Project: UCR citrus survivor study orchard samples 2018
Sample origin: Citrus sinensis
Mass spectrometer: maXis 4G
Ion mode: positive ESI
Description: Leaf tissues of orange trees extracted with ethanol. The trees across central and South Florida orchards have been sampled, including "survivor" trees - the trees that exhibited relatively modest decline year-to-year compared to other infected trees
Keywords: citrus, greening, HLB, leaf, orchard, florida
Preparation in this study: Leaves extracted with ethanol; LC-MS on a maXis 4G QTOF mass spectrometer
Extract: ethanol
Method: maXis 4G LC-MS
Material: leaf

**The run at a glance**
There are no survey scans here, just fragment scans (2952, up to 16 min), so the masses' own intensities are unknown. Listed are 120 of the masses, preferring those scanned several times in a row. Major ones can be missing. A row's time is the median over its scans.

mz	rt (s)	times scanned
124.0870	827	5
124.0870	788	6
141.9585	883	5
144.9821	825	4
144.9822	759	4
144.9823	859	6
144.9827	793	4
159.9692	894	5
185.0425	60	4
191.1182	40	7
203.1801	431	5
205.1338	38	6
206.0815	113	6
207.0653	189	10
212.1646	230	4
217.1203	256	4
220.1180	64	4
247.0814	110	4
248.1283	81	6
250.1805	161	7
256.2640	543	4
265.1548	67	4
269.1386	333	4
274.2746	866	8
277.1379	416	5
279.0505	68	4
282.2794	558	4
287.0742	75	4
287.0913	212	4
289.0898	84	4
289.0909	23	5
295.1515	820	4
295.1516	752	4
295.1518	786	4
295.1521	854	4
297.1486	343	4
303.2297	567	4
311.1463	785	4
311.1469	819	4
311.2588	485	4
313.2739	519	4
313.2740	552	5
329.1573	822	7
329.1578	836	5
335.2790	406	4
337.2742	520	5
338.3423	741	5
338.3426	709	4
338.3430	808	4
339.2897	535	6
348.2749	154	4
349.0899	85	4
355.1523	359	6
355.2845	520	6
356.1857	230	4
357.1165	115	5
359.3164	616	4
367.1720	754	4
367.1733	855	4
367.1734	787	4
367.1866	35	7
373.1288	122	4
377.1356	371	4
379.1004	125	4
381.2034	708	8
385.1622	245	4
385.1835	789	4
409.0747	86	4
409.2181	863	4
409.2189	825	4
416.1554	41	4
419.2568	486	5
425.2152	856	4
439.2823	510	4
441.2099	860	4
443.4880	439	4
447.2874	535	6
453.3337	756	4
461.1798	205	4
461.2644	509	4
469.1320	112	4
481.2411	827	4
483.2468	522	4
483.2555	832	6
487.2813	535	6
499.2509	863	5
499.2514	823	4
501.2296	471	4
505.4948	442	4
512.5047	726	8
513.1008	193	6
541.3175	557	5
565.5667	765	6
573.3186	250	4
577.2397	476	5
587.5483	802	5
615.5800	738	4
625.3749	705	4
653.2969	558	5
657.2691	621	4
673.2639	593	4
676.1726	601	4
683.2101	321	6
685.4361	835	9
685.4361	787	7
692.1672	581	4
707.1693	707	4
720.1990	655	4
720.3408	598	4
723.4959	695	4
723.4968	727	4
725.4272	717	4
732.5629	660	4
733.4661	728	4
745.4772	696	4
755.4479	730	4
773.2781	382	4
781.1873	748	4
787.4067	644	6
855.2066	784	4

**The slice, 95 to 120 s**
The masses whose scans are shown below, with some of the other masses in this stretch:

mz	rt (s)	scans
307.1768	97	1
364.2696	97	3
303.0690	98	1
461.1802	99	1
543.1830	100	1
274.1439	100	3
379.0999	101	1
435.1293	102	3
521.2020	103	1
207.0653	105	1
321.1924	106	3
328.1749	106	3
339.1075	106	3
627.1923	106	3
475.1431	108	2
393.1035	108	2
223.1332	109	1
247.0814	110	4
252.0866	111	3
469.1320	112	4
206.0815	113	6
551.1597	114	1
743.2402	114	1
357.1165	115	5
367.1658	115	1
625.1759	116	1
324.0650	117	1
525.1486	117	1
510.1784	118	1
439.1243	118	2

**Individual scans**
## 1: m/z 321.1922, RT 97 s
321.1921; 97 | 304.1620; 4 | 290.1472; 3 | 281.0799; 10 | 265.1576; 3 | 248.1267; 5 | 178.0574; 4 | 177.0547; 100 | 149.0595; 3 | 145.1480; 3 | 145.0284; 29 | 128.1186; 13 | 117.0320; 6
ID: Ion C16H25N4O3+, likely [M+H]+ of C16H24N4O3; structure open. Likely class: Cinnamic acids and derivatives.
Ranked candidates for C16H24N4O3 [M+H]+: CN=C(N)NCCCCNC(=O)C=Cc1ccc(O)c(OC)c1 (in silico), p=0.20; not listed, p=0.80
Assigned peaks: m/z 128.1186 C6H14N3+; m/z 145.0284 C9H5O2+; m/z 177.0547 C10H9O3+; m/z 321.1921 C16H25N4O3+ precursor

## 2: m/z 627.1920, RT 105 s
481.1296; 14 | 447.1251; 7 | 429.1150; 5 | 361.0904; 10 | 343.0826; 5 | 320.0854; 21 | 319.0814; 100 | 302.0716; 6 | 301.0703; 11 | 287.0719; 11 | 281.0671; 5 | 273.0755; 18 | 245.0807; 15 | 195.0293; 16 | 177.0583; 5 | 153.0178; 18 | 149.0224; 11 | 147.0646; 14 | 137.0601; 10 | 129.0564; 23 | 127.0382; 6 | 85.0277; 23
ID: Tentatively COc1cc(C2Oc3cc(O)cc(O)c3C(=O)C2OC2OC(COC3OC(C)C(O)C(O)C3O)C(O)C(O)C2O)ccc1O or a related isomer (C28H34O16, [M+H]+). Likely class: Flavonoids.
Ranked candidates for C28H34O16 [M+H]+: COc1cc(C2Oc3cc(O)cc(O)c3C(=O)C2OC2OC(COC3OC(C)C(O)C(O)C3O)C(O)C(O)C2O)ccc1O, p=0.08; COc1ccc(C2Oc3cc(OC4OC(CO)C(O)C(O)C4OC4OC(C)C(O)C(O)C4O)cc(O)c3C(=O)C2O)cc1O, p=0.07; not listed, p=0.85
Assigned peaks: m/z 85.0277 C4H5O2+; m/z 127.0382 C6H7O3+; m/z 137.0601 C8H9O2+; m/z 147.0646 C6H11O4+; m/z 149.0224 C8H5O3+; m/z 153.0178 C7H5O4+; m/z 195.0293 C9H7O5+; m/z 245.0807 C14H13O4+; m/z 273.0755 C15H13O5+; m/z 301.0703 C16H13O6+; m/z 319.0814 C16H15O7+; m/z 343.0826 C18H15O7+; m/z 361.0904 C18H17O8+

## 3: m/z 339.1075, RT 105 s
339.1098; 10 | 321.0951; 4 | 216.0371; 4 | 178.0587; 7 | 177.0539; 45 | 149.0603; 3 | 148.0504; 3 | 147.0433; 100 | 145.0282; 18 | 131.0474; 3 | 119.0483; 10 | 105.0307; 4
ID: Ion formula C16H19O8+; adduct and structure open.
Assigned peaks: m/z 119.0483 C8H7O+; m/z 145.0282 C9H5O2+; m/z 147.0433 C9H7O2+; m/z 177.0539 C10H9O3+; m/z 321.0951 C16H17O7+; m/z 339.1098 C16H19O8+ precursor

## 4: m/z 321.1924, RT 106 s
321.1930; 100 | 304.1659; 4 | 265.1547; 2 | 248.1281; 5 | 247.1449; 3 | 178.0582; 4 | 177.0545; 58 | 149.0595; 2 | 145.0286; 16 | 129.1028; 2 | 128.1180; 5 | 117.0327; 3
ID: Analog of Feruloyl agmatine (COc1cc(C=CC(=O)NCCCCN=C(N)N)ccc1O); mass difference +14.0157, +CH2. 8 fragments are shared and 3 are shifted. Ion C16H25N4O3+, neutral C16H24N4O3. Probably one more CH2 (methylated form or homolog); the site is not known. The link is tentative.
Assigned peaks: m/z 117.0327 C8H5O+; m/z 128.1180 C6H14N3+; m/z 129.1028 C6H13N2O+; m/z 145.0286 C9H5O2+; m/z 149.0595 C9H9O2+; m/z 177.0545 C10H9O3+; m/z 247.1449 C14H19N2O2+; m/z 248.1281 C14H18NO3+; m/z 304.1659 C16H22N3O3+; m/z 321.1930 C16H25N4O3+ precursor

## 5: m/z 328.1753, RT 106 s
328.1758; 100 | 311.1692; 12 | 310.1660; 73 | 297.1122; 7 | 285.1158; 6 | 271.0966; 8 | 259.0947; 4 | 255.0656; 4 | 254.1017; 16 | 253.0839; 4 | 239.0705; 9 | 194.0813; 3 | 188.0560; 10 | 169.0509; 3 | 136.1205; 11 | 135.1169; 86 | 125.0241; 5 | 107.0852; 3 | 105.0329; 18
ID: Ion C16H26NO6+, likely [M+H]+ of C16H25NO6; structure open. This scan alone may not settle the call.
Assigned peaks: m/z 105.0329 C7H5O+; m/z 107.0852 C8H11+; m/z 125.0241 C6H5O3+; m/z 135.1169 C10H15+; m/z 188.0560 C7H10NO5+; m/z 254.1017 C12H16NO5+; m/z 310.1660 C16H24NO5+; m/z 328.1758 C16H26NO6+ precursor

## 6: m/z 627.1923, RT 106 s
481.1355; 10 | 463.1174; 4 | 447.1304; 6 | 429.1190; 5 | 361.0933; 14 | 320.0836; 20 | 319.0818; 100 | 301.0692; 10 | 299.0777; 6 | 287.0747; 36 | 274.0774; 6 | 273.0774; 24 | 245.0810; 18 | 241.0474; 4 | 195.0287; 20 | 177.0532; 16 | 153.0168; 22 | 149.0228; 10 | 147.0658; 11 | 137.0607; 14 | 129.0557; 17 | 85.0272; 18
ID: Tentatively COc1cc(C2Oc3cc(O)cc(O)c3C(=O)C2OC2OC(COC3OC(C)C(O)C(O)C3O)C(O)C(O)C2O)ccc1O or a related isomer (C28H34O16, [M+H]+). Likely class: Flavonoids.
Ranked candidates for C28H34O16 [M+H]+: COc1cc(C2Oc3cc(O)cc(O)c3C(=O)C2OC2OC(COC3OC(C)C(O)C(O)C3O)C(O)C(O)C2O)ccc1O, p=0.08; COc1ccc(C2Oc3cc(OC4OC(CO)C(O)C(O)C4OC4OC(C)C(O)C(O)C4O)cc(O)c3C(=O)C2O)cc1O, p=0.07; not listed, p=0.85
Assigned peaks: m/z 147.0658 C6H11O4+; m/z 149.0228 C8H5O3+; m/z 195.0287 C9H7O5+; m/z 245.0810 C14H13O4+; m/z 287.0747 C12H15O8+; m/z 301.0692 C16H13O6+; m/z 319.0818 C16H15O7+; m/z 429.1190 C22H21O9+; m/z 481.1355 C22H25O12+

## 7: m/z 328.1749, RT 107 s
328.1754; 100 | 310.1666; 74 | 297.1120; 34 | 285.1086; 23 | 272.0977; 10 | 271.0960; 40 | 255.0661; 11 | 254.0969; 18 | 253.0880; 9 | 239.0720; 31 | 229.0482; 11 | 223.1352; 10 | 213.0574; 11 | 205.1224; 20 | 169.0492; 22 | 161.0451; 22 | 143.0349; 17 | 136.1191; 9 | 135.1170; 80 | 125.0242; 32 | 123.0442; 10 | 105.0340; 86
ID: Ion formula C16H26NO6+; adduct and structure open. This scan alone may not settle the call.

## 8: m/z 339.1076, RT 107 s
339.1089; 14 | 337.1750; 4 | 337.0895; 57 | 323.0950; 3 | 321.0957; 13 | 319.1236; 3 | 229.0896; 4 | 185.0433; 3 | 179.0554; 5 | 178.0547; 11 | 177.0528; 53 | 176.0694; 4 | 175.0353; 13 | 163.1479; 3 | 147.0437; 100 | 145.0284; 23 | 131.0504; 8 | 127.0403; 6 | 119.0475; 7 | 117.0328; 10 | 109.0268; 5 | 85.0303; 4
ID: Ion C16H19O8+, likely [M+H]+ of C16H18O8; structure open.
Assigned peaks: m/z 117.0328 C8H5O+; m/z 145.0284 C9H5O2+; m/z 147.0437 C9H7O2+; m/z 321.0957 C16H17O7+; m/z 339.1089 C16H19O8+ precursor

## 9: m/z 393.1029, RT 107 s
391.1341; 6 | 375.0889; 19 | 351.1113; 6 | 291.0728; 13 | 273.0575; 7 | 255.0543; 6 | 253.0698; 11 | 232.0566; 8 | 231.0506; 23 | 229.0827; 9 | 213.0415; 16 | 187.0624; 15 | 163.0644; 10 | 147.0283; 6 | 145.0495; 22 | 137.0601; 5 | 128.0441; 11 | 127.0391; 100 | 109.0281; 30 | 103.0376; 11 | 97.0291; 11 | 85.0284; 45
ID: Ion formula C15H21O12+; adduct and structure open.
Assigned peaks: m/z 85.0284 C4H5O2+; m/z 97.0291 C5H5O2+; m/z 109.0281 C6H5O2+; m/z 127.0391 C6H7O3+; m/z 137.0601 C8H9O2+; m/z 145.0495 C6H9O4+; m/z 147.0283 C5H7O5+; m/z 231.0506 C9H11O7+; m/z 253.0698 C12H13O6+

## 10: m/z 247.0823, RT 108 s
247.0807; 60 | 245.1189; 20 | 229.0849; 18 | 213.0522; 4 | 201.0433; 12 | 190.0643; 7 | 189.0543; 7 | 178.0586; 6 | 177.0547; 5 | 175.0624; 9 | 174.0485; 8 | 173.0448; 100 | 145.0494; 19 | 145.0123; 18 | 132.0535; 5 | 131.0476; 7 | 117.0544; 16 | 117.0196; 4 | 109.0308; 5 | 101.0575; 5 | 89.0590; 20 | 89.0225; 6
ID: Ion formula probably C10H15O7+. This scan alone may not settle the call.
Ranked candidates for C10H14O7 [M+H]+: CC(=O)OC1CC(OC(C)=O)C(O)C(O)C1=O, p=0.08; CC(=O)OC1C2COC(O2)C(OC(C)=O)C1O, p=0.06; CC(=O)OC1C(O)C(O)C(OC(C)=O)C2OC12, p=0.04; not listed, p=0.82
Assigned peaks: m/z 89.0225 C3H5O3+; m/z 89.0590 C4H9O2+; m/z 117.0544 C5H9O3+; m/z 145.0123 C5H5O5+; m/z 145.0494 C6H9O4+; m/z 173.0448 C7H9O5+; m/z 247.0807 C10H15O7+ precursor

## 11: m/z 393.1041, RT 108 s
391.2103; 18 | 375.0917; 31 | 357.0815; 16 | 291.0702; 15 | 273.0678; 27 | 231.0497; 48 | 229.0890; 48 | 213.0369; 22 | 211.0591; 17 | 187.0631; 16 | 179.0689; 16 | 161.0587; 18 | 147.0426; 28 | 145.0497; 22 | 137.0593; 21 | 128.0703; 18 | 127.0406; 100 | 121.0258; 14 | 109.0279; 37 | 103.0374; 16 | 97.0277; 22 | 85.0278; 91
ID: Ion formula C15H21O12+; adduct and structure open. This scan alone may not settle the call.

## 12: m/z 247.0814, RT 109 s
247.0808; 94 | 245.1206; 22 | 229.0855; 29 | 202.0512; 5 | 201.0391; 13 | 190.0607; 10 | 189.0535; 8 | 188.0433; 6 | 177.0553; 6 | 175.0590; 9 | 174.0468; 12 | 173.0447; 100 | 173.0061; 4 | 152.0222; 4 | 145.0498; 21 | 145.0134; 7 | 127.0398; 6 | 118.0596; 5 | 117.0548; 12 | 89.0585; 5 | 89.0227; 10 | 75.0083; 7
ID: Ion formula probably C10H15O7+. This scan alone may not settle the call.
Ranked candidates for C10H14O7 [M+H]+: CC(=O)OC1CC(OC(C)=O)C(O)C(O)C1=O, p=0.10; CC(=O)OC1C2COC(O2)C(OC(C)=O)C1O, p=0.08; CC(=O)OC1C(O)C(O)C(OC(C)=O)C2OC12, p=0.05; not listed, p=0.77
Assigned peaks: m/z 75.0083 C2H3O3+; m/z 89.0227 C3H5O3+; m/z 117.0548 C5H9O3+; m/z 127.0398 C6H7O3+; m/z 145.0134 C5H5O5+; m/z 145.0498 C6H9O4+; m/z 173.0447 C7H9O5+; m/z 175.0590 C7H11O5+; m/z 201.0391 C8H9O6+; m/z 247.0808 C10H15O7+ precursor

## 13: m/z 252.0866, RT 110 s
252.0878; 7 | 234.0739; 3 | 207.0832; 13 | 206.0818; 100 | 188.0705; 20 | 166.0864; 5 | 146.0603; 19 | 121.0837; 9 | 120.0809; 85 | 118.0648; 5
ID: [M+H]+ of C12H13NO5, probably n-carboxyacetyl-d-phenylalanine, O=C(O)CC(=O)NC(Cc1ccccc1)C(=O)O. Likely class: Carboxylic acids and derivatives.
Ranked candidates for C12H13NO5 [M+H]+: n-carboxyacetyl-d-phenylalanine, O=C(O)CC(=O)NC(Cc1ccccc1)C(=O)O, p=0.75; not listed, p=0.25
Assigned peaks: m/z 118.0648 C8H8N+; m/z 120.0809 C8H10N+ phenylalanine immonium; m/z 146.0603 C9H8NO+; m/z 166.0864 C9H12NO2+ (piece *NC(Cc1ccccc1)C(=O)O); m/z 188.0705 C11H10NO2+; m/z 206.0818 C11H12NO3+; m/z 252.0878 C12H14NO5+ precursor

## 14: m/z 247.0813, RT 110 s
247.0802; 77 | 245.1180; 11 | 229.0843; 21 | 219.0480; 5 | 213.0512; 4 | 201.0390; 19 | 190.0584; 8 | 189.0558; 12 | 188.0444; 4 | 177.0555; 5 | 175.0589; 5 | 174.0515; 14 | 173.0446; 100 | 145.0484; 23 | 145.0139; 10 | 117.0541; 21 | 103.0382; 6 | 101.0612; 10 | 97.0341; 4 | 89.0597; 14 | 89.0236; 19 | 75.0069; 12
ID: Ion C10H15O7+, likely [M+H]+ of C10H14O7; structure open.
Assigned peaks: m/z 75.0069 C2H3O3+; m/z 89.0236 C3H5O3+; m/z 89.0597 C4H9O2+; m/z 103.0382 C4H7O3+; m/z 117.0541 C5H9O3+; m/z 145.0139 C5H5O5+; m/z 173.0446 C7H9O5+; m/z 201.0390 C8H9O6+; m/z 247.0802 C10H15O7+ precursor

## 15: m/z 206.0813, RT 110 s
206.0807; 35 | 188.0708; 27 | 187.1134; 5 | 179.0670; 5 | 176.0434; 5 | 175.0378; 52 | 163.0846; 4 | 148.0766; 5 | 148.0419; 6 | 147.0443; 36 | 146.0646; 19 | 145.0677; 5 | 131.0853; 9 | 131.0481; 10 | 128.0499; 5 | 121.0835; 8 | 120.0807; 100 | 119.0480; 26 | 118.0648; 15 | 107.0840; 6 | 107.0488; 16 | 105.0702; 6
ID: Ion formula C11H12NO3+; adduct and structure open. This scan alone may not settle the call.
Assigned peaks: m/z 105.0702 C8H9+; m/z 107.0488 C7H7O+; m/z 118.0648 C8H8N+; m/z 120.0807 C8H10N+; m/z 128.0499 C9H6N+; m/z 131.0481 C9H7O+; m/z 131.0853 C10H11+; m/z 147.0443 C9H7O2+; m/z 175.0378 C10H7O3+; m/z 188.0708 C11H10NO2+; m/z 206.0807 C11H12NO3+ precursor

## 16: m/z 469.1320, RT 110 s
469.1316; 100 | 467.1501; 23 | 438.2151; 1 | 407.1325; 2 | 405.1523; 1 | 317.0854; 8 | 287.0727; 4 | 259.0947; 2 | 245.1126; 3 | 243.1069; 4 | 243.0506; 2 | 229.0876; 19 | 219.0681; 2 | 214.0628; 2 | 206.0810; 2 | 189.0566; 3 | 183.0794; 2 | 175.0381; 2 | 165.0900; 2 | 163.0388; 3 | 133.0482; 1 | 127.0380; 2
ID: Ion formula C19H26NaO12+; adduct and structure open. This scan alone may not settle the call.

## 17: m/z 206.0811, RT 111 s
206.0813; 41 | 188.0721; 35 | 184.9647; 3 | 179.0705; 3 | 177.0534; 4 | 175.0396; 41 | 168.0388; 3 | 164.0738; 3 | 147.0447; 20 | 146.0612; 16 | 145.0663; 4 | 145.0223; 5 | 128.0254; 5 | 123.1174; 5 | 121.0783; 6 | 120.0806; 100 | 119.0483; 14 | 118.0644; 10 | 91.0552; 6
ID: Ion formula C11H12NO3+; adduct and structure open. This scan alone may not settle the call.
Assigned peaks: m/z 118.0644 C8H8N+; m/z 119.0483 C8H7O+; m/z 120.0806 C8H10N+; m/z 147.0447 C9H7O2+; m/z 175.0396 C10H7O3+; m/z 206.0813 C11H12NO3+ precursor

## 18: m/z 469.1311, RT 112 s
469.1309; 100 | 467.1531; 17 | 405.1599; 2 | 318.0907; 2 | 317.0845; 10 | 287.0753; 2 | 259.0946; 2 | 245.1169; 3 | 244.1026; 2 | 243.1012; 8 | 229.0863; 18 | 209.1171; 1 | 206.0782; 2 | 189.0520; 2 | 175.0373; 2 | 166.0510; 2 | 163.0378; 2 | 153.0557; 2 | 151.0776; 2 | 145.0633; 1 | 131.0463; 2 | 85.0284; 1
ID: Ion C19H26NaO12+, likely [M+Na]+ of C19H26O12; structure open.
Assigned peaks: m/z 85.0284 C4H5O2+; m/z 131.0463 C7H8NaO+; m/z 175.0373 C8H8NaO3+; m/z 189.0520 C9H10NaO3+; m/z 209.1171 C12H17O3+; m/z 229.0863 C14H13O3+; m/z 243.1012 C15H15O3+; m/z 245.1169 C15H17O3+; m/z 259.0946 C13H16NaO4+; m/z 287.0753 C12H15O8+; m/z 317.0845 C11H18NaO9+; m/z 469.1309 C19H26NaO12+ precursor

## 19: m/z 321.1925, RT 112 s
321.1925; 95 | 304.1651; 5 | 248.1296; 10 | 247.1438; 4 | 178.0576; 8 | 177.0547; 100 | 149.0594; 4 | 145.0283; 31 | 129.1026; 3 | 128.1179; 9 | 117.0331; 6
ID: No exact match. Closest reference: Feruloyl agmatine, COc1cc(C=CC(=O)NCCCCN=C(N)N)ccc1O ([M+H]+ 307.1765), shifted by +14.0157 (+CH2). 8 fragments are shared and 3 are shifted. So [M+H]+ of C16H24N4O3. Most simply one more CH2 (methylated form or homolog), position undetermined. The scaffold is a hypothesis.
Assigned peaks: m/z 117.0331 C8H5O+; m/z 128.1179 C6H14N3+; m/z 129.1026 C6H13N2O+; m/z 145.0283 C9H5O2+; m/z 149.0594 C9H9O2+; m/z 177.0547 C10H9O3+; m/z 247.1438 C14H19N2O2+; m/z 304.1651 C16H22N3O3+; m/z 321.1925 C16H25N4O3+ precursor

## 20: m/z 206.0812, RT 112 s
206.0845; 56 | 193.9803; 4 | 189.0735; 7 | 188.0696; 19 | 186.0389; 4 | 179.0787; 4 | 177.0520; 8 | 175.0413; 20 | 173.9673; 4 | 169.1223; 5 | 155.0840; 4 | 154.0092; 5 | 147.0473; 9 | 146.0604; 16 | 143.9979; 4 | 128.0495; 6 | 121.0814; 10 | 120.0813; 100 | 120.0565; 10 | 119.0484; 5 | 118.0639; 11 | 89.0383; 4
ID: Neutral losses: H2O to 188.0696, C2H4O2 to 146.0604, C3H2O3 to 120.0813. Tentative formulas, best first: C11H12NO3+, score 0.96. The first would be C11H11NO3 as [M+H]+. If C11H12NO3+: fragments: 188.0696 C11H10NO2+, 146.0604 C9H8NO+, 128.0495 C9H6N+, 120.0813 C8H10N+, 119.0484 C8H7O+, 89.0383 C7H5+.

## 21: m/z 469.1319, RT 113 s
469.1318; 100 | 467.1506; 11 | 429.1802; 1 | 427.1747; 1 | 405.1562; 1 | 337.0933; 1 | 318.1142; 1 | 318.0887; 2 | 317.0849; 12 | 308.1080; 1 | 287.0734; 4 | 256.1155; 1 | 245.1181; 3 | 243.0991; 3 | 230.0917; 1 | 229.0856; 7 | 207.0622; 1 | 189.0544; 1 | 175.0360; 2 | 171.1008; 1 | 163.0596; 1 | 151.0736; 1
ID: Ion C19H26NaO12+, likely [M+Na]+ of C19H26O12; structure open.
Ranked candidates for C19H26O12 [M+Na]+: COC(=O)c1ccc(OC2OC(CO)C(O)C(O)C2OC2OCC(O)(CO)C2O)cc1, p=0.07; Gaultherin, COC(=O)c1ccccc1OC1OC(COC2OCC(O)C(O)C2O)C(O)C(O)C1O, p=0.05; Bungeiside D, CC(=O)c1ccc(OC2OC(COC3OCC(O)C(O)C3O)C(O)C(O)C2O)cc1O, p=0.03; not listed, p=0.85
Assigned peaks: m/z 151.0736 C7H12NaO2+; m/z 163.0596 C6H11O5+; m/z 171.1008 C9H15O3+; m/z 175.0360 C8H8NaO3+; m/z 189.0544 C11H9O3+; m/z 207.0622 C9H12NaO4+; m/z 229.0856 C14H13O3+; m/z 243.0991 C13H16NaO3+; m/z 245.1181 C15H17O3+; m/z 287.0734 C10H16NaO8+; m/z 469.1318 C19H26NaO12+ precursor

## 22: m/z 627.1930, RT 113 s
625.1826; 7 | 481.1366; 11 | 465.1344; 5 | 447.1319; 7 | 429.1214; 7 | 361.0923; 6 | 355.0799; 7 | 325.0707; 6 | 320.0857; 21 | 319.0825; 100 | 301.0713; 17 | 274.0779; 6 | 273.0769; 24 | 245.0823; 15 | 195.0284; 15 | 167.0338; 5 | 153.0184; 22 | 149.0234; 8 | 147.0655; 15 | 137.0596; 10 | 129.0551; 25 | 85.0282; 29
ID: Ion formula C28H35O16+; adduct and structure open.

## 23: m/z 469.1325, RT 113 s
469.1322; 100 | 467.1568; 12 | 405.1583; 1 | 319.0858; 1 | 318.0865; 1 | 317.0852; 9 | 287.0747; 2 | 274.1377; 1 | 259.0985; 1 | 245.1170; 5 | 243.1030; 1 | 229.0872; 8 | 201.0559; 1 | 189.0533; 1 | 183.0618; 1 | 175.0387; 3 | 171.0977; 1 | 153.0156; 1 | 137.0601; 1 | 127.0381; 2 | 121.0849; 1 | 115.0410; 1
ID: Ion formula probably C19H26NaO12+.

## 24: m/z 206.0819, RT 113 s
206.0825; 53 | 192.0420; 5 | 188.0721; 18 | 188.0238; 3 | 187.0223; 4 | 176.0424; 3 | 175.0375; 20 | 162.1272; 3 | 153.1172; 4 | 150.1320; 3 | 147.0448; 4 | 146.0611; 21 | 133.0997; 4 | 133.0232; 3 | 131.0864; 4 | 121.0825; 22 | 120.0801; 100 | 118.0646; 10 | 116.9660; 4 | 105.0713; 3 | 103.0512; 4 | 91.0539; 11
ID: Neutral losses: H2O to 188.0721, C2H4O2 to 146.0611. Tentative formulas, best first: C11H12NO3+, score 0.51. The first would be C11H11NO3 as [M+H]+. If C11H12NO3+: peaks explained: 147.0448 C9H7O2+, 131.0864 C10H11+, 120.0801 C8H10N+, 118.0646 C8H8N+, 91.0539 C7H7+.

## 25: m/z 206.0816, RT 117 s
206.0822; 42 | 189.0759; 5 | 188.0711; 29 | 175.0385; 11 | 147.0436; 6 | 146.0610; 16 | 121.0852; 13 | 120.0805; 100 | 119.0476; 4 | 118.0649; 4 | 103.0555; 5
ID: Ion C11H12NO3+, likely [M+H]+ of C11H11NO3; structure open. This scan alone may not settle the call.
Assigned peaks: m/z 120.0805 C8H10N+; m/z 147.0436 C9H7O2+; m/z 175.0385 C10H7O3+; m/z 188.0711 C11H10NO2+; m/z 206.0822 C11H12NO3+ precursor

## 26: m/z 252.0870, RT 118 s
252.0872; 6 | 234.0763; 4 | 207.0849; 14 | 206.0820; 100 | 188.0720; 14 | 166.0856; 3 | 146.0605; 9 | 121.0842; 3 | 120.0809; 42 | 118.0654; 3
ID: Ion formula C12H14NO5+; adduct and structure open. Likely class: Carboxylic acids and derivatives.
Assigned peaks: m/z 120.0809 C8H10N+; m/z 146.0605 C9H8NO+; m/z 206.0820 C11H12NO3+; m/z 234.0763 C12H12NO4+; m/z 252.0872 C12H14NO5+ precursor

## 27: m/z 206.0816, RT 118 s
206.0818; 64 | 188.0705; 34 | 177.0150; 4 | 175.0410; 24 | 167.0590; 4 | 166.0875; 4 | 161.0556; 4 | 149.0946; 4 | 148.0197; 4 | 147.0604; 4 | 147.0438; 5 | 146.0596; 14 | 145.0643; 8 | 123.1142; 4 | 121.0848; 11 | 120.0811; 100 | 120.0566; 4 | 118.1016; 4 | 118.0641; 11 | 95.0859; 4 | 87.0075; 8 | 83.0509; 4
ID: Ion formula C11H12NO3+; adduct and structure open. May be an in-source fragment.
Assigned peaks: m/z 87.0075 C3H3O3+; m/z 118.0641 C8H8N+; m/z 120.0811 C8H10N+; m/z 145.0643 C10H9O+; m/z 146.0596 C9H8NO+; m/z 147.0438 C9H7O2+; m/z 188.0705 C11H10NO2+; m/z 206.0818 C11H12NO3+ precursor

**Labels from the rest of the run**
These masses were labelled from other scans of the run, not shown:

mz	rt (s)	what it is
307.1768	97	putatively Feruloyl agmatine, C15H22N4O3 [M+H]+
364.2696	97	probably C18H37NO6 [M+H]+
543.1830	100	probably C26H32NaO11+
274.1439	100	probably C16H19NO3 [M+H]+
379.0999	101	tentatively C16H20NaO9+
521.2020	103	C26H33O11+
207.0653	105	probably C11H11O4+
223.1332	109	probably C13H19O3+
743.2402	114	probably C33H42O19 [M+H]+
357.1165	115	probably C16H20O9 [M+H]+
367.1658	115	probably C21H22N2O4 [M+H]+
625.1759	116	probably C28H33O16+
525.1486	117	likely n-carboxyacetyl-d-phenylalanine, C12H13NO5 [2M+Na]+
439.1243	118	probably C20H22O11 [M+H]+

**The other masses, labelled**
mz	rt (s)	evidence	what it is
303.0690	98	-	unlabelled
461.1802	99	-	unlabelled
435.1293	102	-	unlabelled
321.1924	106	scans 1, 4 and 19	probably C16H24N4O3 [M+H]+
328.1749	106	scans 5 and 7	probably C16H25NO6 [M+H]+
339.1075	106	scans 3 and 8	probably C16H18O8 [M+H]+
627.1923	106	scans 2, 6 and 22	tentatively COc1cc(C2Oc3cc(O)cc(O)c3C(=O)C2OC2OC(COC3OC(C)C(O)C(O)C3O)C(O)C(O)C2O)ccc1O or an isomer, C28H34O16 [M+H]+
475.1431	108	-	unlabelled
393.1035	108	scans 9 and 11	C15H21O12+
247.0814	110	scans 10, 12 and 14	probably C10H14O7 [M+H]+
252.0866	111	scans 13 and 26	likely n-carboxyacetyl-d-phenylalanine, C12H13NO5 [M+H]+
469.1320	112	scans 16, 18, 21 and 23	probably C19H26O12 [M+Na]+
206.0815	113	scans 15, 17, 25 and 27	probably C11H11NO3 [M+H]+
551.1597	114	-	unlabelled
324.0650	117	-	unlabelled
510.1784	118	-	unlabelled